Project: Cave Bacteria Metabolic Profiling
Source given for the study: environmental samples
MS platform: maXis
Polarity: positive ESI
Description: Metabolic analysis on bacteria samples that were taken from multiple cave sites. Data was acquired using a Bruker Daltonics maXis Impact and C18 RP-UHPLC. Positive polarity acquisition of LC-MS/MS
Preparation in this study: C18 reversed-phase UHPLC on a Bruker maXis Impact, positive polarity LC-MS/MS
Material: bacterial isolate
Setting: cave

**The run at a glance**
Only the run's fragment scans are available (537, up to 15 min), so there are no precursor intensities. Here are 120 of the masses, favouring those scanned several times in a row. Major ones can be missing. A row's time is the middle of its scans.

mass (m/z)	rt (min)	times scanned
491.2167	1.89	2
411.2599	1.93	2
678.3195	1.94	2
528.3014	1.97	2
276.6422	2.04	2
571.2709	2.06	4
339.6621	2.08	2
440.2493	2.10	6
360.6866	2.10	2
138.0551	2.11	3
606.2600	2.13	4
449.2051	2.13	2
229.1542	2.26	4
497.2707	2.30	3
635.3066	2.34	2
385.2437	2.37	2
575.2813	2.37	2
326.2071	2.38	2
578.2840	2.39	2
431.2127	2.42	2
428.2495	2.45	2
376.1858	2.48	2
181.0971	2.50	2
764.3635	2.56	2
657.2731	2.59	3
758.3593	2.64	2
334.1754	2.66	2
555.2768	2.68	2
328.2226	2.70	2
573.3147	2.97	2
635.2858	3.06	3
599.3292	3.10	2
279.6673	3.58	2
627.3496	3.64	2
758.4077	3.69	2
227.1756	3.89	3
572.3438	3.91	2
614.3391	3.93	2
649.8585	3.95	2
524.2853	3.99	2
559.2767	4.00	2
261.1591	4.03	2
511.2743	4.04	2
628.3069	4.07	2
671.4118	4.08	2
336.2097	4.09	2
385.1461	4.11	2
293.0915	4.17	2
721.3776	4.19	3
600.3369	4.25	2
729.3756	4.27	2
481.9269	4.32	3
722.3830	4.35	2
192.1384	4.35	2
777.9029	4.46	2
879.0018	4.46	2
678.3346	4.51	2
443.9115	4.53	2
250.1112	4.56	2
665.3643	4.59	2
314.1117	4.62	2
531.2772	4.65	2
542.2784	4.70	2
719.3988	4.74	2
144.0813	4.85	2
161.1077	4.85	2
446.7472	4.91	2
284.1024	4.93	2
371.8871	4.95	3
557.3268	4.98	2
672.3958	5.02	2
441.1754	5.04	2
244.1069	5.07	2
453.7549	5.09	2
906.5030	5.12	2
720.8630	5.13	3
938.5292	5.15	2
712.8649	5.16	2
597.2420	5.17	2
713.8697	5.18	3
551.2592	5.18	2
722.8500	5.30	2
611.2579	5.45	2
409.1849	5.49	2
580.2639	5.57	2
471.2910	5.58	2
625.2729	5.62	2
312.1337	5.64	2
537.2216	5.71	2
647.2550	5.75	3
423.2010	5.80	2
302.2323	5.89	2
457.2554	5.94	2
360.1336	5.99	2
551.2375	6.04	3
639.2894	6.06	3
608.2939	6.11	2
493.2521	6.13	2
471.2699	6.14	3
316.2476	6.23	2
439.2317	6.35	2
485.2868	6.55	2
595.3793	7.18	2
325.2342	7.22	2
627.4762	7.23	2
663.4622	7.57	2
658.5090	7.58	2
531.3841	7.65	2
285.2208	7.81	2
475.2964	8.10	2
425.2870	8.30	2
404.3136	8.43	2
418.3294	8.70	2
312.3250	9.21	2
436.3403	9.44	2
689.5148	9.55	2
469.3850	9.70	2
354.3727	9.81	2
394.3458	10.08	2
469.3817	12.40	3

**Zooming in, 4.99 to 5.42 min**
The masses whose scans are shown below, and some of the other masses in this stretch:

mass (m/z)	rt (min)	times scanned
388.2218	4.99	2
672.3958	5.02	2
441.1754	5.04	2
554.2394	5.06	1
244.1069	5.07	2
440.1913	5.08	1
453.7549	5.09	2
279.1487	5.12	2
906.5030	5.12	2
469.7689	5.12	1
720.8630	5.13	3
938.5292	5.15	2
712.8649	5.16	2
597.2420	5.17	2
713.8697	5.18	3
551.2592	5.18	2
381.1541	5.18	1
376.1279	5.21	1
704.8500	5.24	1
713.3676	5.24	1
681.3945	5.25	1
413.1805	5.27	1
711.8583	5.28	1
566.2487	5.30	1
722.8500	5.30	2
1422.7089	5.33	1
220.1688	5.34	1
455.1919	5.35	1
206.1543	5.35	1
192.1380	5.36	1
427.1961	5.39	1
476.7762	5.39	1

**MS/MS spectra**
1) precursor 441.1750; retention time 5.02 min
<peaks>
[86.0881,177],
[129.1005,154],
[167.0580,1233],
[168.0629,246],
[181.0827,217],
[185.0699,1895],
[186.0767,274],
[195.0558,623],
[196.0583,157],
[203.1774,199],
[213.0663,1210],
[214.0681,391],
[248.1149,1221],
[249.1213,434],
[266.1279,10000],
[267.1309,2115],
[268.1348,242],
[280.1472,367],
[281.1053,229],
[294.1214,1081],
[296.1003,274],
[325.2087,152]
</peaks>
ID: Likely formula C22H24N4O6 ([M+H]+, ion C22H25N4O6+). Confidence 0.97.
Peaks: 266.1279 C16H16N3O+ (C6H9NO5 lost); 248.1149 C10H18NO6+ (C12H7N3 lost); 213.0663 C12H9N2O2+; 195.0558 C12H7N2O+; 185.0699 C11H9N2O+
Ranked candidates for C22H24N4O6 [M+H]+: CC(C)C(NC(=O)c1cc2c(cn1)[nH]c1ccccc12)C(=O)NC(CCC(=O)O)C(=O)O (in silico) (0.22); something else (0.78)

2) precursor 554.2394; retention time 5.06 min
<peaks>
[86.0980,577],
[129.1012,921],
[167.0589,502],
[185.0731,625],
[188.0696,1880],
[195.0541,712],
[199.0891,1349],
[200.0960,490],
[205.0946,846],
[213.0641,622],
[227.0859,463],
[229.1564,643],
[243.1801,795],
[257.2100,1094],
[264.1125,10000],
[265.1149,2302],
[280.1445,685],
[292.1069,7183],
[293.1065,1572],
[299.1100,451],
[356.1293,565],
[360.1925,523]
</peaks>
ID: Ion formula probably C31H32N5O5+. Confidence 0.53.
Peaks: 356.1293 C23H18NO3+ (C8H14N4O2 lost); 299.1100 C21H15O2+; 280.1445 C17H18N3O+; 264.1125 C16H14N3O+; 227.0859 C18H11+; 199.0891 C12H11N2O+; 188.0696 C11H10NO2+; 185.0731 C11H9N2O+; 167.0589 C11H7N2+; 129.1012 C6H13N2O+; 86.0980 C5H12N+

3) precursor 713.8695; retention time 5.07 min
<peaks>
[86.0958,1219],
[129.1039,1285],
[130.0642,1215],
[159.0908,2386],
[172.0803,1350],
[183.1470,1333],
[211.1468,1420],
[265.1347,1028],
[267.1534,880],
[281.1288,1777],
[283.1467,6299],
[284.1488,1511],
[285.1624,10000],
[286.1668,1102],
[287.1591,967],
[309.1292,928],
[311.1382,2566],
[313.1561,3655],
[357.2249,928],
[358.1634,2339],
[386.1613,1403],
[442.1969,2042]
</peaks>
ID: Fragments with one fitting formula: 129.1039 C6H13N2O+, 86.0958 C5H12N+. No confident formula. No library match.

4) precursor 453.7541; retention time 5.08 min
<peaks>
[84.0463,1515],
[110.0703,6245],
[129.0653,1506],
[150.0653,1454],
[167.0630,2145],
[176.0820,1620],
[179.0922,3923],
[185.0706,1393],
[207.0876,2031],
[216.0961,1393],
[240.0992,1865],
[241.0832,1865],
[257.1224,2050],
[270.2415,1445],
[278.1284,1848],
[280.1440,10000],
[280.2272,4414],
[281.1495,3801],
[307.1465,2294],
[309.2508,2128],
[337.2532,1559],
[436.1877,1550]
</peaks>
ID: Fragments with one fitting formula: 84.0463 C4H6NO+. No confident formula. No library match.

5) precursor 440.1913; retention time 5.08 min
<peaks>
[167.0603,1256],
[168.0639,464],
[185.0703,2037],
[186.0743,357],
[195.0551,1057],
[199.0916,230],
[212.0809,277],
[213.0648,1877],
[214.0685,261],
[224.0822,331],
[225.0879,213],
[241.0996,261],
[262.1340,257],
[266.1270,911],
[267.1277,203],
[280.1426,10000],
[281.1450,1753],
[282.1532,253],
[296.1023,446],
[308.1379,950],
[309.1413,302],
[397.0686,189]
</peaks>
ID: Likely formula C22H25N5O5 ([M+H]+, ion C22H26N5O5+). Confidence 0.78.
Peaks: 213.0648 C12H9N2O2+; 195.0551 C12H7N2O+; 185.0703 C11H9N2O+; 167.0603 C11H7N2+
Ranked candidates for C22H25N5O5 [M+H]+: CC(C)CC(NC(=O)c1cc2c(cn1)[nH]c1ccccc12)C(=O)NC(CC(N)=O)C(=O)O (in silico) (0.18); something else (0.82)

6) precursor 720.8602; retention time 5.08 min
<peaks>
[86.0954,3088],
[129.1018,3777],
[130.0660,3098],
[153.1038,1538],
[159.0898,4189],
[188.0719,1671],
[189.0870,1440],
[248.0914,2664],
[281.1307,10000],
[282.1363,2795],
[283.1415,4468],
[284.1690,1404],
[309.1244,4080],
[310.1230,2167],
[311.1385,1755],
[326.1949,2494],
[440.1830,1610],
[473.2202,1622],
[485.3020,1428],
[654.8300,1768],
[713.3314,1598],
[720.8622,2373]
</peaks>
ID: Fragments with one fitting formula: 86.0954 C5H12N+. No confident formula. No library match.

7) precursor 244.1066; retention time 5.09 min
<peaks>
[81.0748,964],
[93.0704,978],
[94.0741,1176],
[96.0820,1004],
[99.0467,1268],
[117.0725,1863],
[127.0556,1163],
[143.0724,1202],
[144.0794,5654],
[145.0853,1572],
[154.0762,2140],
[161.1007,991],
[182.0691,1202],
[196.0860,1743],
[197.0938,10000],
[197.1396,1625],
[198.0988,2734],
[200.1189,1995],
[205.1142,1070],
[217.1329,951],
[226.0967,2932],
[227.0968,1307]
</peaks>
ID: Ion formula probably C13H14N3O2+. Confidence 0.58.
Peaks: 226.0967 C13H12N3O+ (H2O lost); 200.1189 C12H14N3+ (CO2 lost); 196.0860 C12H10N3+ (CH4O2 lost); 144.0794 C10H10N+ (C3H4N2O2 lost); 127.0556 C10H7+ (C3H7N3O2 lost); 96.0820 C6H10N+ (C7H4N2O2 lost); 93.0704 C7H9+ (C6H5N3O2 lost)

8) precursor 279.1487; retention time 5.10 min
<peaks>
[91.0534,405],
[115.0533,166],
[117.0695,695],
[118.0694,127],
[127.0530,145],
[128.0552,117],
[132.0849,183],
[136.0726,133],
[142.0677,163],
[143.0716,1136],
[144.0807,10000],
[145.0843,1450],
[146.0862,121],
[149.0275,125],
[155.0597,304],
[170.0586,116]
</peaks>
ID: [M+H]+ of C18H18N2O; best candidate, uncertain: N-[2-(1H-indol-3-yl)ethyl]-N-methylbenzamide, CN(CCc1c[nH]c2ccccc12)C(=O)c1ccccc1. Confidence 0.67.
Peaks: 144.0807 C10H10N+ (C8H9NO lost); 117.0695 C9H9+ (C9H10N2O lost); 91.0534 C7H7+ (C11H12N2O lost)
Ranked candidates for C18H18N2O [M+H]+: N-[2-(1H-indol-3-yl)ethyl]-N-methylbenzamide, CN(CCc1c[nH]c2ccccc12)C(=O)c1ccccc1 (0.67); something else (0.33)

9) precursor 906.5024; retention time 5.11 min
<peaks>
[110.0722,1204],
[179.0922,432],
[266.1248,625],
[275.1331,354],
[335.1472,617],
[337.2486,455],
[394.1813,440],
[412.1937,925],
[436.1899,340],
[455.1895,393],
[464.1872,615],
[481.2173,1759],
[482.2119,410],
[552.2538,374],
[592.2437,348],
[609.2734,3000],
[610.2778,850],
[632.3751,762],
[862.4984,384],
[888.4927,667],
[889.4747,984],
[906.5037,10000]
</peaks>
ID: [M+H]+ of C41H67N11O12; a weak lead is CC(C)CCCCCCCCCC(=O)NC(C(=O)NCC(=O)NC(C)C(=O)NC1COC(=O)C(CCC(N)=O)NC(=O)C(CCC(N)=O)NC(=O)C(Cc2cnc[nH]2)NC1=O)C(C)O or something close to it. Confidence 0.51.
Peaks: 906.5037 C41H68N11O12+ precursor; 889.4747 C41H65N10O12+ (NH3 lost); 888.4927 C41H66N11O11+ (H2O lost); 110.0722 C5H8N3+

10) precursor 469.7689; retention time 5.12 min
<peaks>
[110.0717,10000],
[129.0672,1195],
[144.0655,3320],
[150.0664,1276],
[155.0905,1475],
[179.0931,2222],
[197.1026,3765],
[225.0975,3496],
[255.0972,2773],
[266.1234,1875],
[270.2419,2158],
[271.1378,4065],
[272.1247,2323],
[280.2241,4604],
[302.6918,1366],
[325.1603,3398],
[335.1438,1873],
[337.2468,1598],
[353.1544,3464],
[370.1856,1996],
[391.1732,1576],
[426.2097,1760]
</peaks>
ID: No confident formula. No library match.

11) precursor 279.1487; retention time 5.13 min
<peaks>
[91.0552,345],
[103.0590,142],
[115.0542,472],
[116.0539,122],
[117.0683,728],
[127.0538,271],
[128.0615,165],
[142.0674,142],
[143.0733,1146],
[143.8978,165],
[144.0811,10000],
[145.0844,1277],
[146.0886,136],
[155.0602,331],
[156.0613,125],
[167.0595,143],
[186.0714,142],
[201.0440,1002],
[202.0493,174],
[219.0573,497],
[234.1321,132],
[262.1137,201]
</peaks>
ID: [M+H]+ of C18H18N2O; best candidate, uncertain: N-[2-(1H-indol-3-yl)ethyl]-N-methylbenzamide, CN(CCc1c[nH]c2ccccc12)C(=O)c1ccccc1. Confidence 0.64.
Peaks: 144.0811 C10H10N+ (C8H9NO lost); 117.0683 C9H9+ (C9H10N2O lost); 115.0542 C9H7+ (C9H12N2O lost)
Ranked candidates for C18H18N2O [M+H]+: N-[2-(1H-indol-3-yl)ethyl]-N-methylbenzamide, CN(CCc1c[nH]c2ccccc12)C(=O)c1ccccc1 (0.64); something else (0.36)

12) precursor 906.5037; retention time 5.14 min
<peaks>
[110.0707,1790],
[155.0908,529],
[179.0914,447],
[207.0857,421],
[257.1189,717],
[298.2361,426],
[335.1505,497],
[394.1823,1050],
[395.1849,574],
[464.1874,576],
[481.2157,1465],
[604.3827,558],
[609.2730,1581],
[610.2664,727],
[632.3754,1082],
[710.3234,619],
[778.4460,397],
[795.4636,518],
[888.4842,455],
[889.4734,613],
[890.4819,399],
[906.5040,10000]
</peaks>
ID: [M+H]+ of C41H67N11O12; a weak lead is CC(C)CCCCCCCCCC(=O)NC(C(=O)NCC(=O)NC(C)C(=O)NC1COC(=O)C(CCC(N)=O)NC(=O)C(CCC(N)=O)NC(=O)C(Cc2cnc[nH]2)NC1=O)C(C)O or something close to it. Confidence 0.51.
Peaks: 906.5040 C41H68N11O12+ precursor; 890.4819 C40H64N11O12+ (CH4 lost); 889.4734 C41H65N10O12+ (NH3 lost); 888.4842 C41H66N11O11+ (H2O lost); 710.3234 C28H44N11O11+ (C13H24O lost); 110.0707 C5H8N3+

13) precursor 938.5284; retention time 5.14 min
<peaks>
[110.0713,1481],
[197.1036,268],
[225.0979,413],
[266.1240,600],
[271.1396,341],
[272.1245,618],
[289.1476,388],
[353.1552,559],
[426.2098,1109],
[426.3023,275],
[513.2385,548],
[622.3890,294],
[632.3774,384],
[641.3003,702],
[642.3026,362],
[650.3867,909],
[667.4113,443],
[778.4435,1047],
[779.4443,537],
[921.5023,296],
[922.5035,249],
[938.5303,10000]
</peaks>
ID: Likely formula C42H71N11O13 ([M+H]+, ion C42H72N11O13+). Confidence 0.83.
Peaks: 938.5303 C42H72N11O13+ precursor; 922.5035 C41H68N11O13+ (CH4 lost); 921.5023 C42H69N10O13+ (NH3 lost); 110.0713 C5H8N3+
Ranked candidates for C42H71N11O13 [M+H]+: CCCCCCCCCCCCCC(=O)NC(CO)C(=O)NCC(=O)NC(C)C(=O)NC(CO)C(=O)NC(Cc1cnc[nH]1)C(=O)NC(CCC(N)=O)C(=O)NC(CCC(N)=O)C(=O)OC (in silico) (0.10); something else (0.90)

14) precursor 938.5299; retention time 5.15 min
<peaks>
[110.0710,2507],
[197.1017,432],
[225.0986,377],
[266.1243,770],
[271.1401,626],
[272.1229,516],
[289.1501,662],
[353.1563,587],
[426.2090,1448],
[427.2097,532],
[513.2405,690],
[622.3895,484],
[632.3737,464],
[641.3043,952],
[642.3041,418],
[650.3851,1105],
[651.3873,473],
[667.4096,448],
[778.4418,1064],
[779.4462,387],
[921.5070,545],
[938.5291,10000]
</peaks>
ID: Likely formula C42H71N11O13 ([M+H]+, ion C42H72N11O13+). Confidence 0.83.
Peaks: 938.5291 C42H72N11O13+ precursor; 921.5070 C42H69N10O13+ (NH3 lost); 110.0710 C5H8N3+
Ranked candidates for C42H71N11O13 [M+H]+: CCCCCCCCCCCCCC(=O)NC(CO)C(=O)NCC(=O)NC(C)C(=O)NC(CO)C(=O)NC(Cc1cnc[nH]1)C(=O)NC(CCC(N)=O)C(=O)NC(CCC(N)=O)C(=O)OC (in silico) (0.10); something else (0.90)

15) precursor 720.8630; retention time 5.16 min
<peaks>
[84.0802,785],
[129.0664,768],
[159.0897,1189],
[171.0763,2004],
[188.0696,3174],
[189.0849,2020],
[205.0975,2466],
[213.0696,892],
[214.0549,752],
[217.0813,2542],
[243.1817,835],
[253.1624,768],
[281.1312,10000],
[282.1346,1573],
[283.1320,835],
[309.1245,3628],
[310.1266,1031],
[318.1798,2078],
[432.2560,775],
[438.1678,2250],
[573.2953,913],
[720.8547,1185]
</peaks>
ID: Fragments with one fitting formula: 84.0802 C5H10N+. No confident formula. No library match.

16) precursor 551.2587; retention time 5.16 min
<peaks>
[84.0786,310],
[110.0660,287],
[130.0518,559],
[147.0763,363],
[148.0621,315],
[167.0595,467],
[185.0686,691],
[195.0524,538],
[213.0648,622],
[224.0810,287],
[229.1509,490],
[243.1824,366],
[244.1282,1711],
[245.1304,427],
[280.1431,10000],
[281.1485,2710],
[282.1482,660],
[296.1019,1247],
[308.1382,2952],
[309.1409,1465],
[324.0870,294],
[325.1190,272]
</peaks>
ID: Likely formula C28H34N6O6 ([M+H]+, ion C28H35N6O6+). Confidence 0.92. Likely class: Carboxylic acids and derivatives.
Peaks: 213.0648 C12H9N2O2+; 195.0524 C7H7N4O3+; 167.0595 C11H7N2+

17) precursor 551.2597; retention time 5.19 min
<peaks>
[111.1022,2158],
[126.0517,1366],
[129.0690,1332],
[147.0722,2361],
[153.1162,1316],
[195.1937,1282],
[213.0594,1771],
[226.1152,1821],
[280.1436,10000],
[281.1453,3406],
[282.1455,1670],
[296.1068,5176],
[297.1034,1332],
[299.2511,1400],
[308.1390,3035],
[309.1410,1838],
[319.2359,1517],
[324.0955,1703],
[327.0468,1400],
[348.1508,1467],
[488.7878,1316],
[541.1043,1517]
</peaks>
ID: Likely formula C28H34N6O6 ([M+H]+, ion C28H35N6O6+). This scan alone may not settle the call. Confidence 0.88.
Peaks: 327.0468 C13H7N6O5+; 309.1410 C22H17N2+; 299.2511 C20H31N2+; 297.1034 C20H13N2O+; 296.1068 C21H14NO+; 226.1152 C5H16N5O5+; 129.0690 C10H9+

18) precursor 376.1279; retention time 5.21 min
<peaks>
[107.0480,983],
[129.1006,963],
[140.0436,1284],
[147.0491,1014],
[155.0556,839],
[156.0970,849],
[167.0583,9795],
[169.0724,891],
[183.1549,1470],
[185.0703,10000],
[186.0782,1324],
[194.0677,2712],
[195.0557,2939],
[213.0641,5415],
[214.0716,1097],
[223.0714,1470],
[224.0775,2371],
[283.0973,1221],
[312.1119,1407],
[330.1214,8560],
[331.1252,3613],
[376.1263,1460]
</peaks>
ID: Likely formula C21H17N3O4 ([M+H]+, ion C21H18N3O4+). Confidence 0.95.
Peaks: 376.1263 C21H18N3O4+ precursor; 330.1214 C20H16N3O2+ (CH2O2 lost); 312.1119 C20H14N3O+ (CH2O2 + H2O lost); 283.0973 C17H15O4+ (C4H3N3 lost); 223.0714 C10H11N2O4+ (C11H7N lost); 213.0641 C12H9N2O2+ (C9H9NO2 lost); 195.0557 C12H7N2O+ (C9H11NO3 lost); 185.0703 C11H9N2O+ (C10H9NO3 lost)
Ranked candidates for C21H17N3O4 [M+H]+: O=C(NC(Cc1ccc(O)cc1)C(=O)O)c1cc2c(cn1)[nH]c1ccccc12 (0.17); O=C(NC(Cc1ccc(O)cc1)C(=O)O)c1nccc2c1[nH]c1ccccc12 (in silico) (0.16); something else (0.67)

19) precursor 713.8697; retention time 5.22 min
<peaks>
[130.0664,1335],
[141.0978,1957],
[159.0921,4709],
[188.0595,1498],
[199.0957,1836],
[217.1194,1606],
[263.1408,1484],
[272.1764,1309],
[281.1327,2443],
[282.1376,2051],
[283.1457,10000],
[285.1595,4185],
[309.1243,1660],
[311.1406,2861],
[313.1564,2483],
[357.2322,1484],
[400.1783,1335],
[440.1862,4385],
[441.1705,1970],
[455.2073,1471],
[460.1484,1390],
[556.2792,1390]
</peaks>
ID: No confident formula. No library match.

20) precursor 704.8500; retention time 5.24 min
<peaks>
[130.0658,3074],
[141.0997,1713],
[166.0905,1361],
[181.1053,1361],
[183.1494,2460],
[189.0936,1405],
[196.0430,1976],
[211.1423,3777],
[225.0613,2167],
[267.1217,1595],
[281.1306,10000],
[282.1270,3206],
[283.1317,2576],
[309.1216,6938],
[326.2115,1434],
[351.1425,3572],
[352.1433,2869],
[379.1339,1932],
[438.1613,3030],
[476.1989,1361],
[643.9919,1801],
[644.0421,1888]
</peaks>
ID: No confident formula. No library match.

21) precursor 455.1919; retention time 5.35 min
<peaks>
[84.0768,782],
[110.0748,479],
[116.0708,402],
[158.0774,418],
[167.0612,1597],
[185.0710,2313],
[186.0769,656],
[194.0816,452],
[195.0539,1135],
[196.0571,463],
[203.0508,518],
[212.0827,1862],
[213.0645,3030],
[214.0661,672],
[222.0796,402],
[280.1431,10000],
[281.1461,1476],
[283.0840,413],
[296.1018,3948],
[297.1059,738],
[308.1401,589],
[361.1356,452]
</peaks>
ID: Ion formula probably C23H27N4O6+. Confidence 0.53.
Peaks: 361.1356 C18H21N2O6+ (C5H6N2 lost); 308.1401 C18H18N3O2+ (C5H9NO4 lost); 296.1018 C16H14N3O3+ (C7H13NO3 lost); 283.0840 C14H11N4O3+ (C9H16O3 lost); 280.1431 C17H18N3O+ (C6H9NO5 lost); 212.0827 C12H10N3O+; 195.0539 C12H7N2O+; 194.0816 C10H12NO3+; 185.0710 C11H9N2O+; 167.0612 C11H7N2+; 116.0708 C5H10NO2+

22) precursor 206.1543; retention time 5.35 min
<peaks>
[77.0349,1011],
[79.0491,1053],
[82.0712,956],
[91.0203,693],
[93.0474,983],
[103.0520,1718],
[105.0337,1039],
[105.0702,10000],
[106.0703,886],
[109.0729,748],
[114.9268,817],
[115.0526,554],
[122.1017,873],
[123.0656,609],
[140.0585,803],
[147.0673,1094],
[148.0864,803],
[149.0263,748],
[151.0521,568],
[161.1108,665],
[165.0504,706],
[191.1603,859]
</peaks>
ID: Composition C13H20NO+; not identified further. Confidence 0.97.
Peaks: 105.0702 C8H9+ (C5H11NO lost); 105.0337 C7H5O+ (C6H15N lost)

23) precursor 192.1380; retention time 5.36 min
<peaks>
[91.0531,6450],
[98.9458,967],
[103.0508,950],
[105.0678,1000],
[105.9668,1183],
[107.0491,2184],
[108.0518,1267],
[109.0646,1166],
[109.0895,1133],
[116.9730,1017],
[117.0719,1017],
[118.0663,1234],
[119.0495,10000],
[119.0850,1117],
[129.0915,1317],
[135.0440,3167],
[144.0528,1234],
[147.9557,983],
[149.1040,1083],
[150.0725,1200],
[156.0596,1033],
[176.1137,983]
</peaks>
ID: Likely formula C12H17NO ([M+H]+, ion C12H18NO+). Confidence 0.89.
Peaks: 119.0850 C9H11+ (C3H7NO lost); 119.0495 C8H7O+ (C4H11N lost); 118.0663 C8H8N+ (C4H10O lost); 109.0646 C7H9O+ (C5H9N lost); 107.0491 C7H7O+ (C5H11N lost); 91.0531 C7H7+ (C5H11NO lost)
Ranked candidates for C12H17NO [M+H]+: DEET, CCN(CC)C(=O)c1cccc(C)c1 (0.25); something else (0.75)

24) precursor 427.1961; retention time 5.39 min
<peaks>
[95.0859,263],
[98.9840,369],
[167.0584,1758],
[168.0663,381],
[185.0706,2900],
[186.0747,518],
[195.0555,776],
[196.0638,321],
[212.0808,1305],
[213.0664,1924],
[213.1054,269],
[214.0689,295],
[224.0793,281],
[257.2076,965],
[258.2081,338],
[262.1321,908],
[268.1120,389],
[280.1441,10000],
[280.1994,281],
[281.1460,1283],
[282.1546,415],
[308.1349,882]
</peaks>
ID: Likely formula C22H26N4O5 ([M+H]+, ion C22H27N4O5+). Confidence 0.93. Likely class: Carboxylic acids and derivatives.
Peaks: 280.1441 C17H18N3O+ (C5H9NO4 lost); 262.1321 C17H16N3+ (C5H11NO5 lost); 213.0664 C12H9N2O2+; 212.0808 C12H10N3O+; 195.0555 C12H7N2O+; 185.0706 C11H9N2O+

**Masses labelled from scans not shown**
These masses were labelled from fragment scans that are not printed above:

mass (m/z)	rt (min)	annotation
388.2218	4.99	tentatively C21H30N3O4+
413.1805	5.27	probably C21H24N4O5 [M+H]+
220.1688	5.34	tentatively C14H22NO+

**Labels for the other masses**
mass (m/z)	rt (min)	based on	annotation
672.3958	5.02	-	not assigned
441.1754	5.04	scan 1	probably C22H24N4O6 [M+H]+
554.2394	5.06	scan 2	tentatively C31H32N5O5+
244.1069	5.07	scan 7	tentatively C13H14N3O2+
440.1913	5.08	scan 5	probably C22H25N5O5 [M+H]+
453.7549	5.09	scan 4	not assigned
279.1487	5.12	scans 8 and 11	tentatively N-[2-(1H-indol-3-yl)ethyl]-N-methylbenzamide, C18H18N2O [M+H]+
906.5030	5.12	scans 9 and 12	tentatively CC(C)CCCCCCCCCC(=O)NC(C(=O)NCC(=O)NC(C)C(=O)NC1COC(=O)C(CCC(N)=O)NC(=O)C(CCC(N)=O)NC(=O)C(Cc2cnc[nH]2)NC1=O)C(C)O or an isomer, C41H67N11O12 [M+H]+
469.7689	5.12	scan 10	not assigned
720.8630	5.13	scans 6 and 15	not assigned
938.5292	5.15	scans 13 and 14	probably C42H71N11O13 [M+H]+
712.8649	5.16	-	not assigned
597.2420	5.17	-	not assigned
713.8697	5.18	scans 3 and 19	not assigned
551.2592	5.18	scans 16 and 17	probably C28H34N6O6 [M+H]+
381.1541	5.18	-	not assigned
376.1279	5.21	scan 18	probably C21H17N3O4 [M+H]+
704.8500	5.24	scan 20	not assigned
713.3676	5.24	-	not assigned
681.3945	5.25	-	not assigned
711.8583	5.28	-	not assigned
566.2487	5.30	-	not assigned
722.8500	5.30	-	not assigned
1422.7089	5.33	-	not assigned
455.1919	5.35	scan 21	tentatively C23H27N4O6+
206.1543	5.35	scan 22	C13H20NO+
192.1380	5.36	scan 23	probably C12H17NO [M+H]+
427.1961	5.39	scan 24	probably C22H26N4O5 [M+H]+
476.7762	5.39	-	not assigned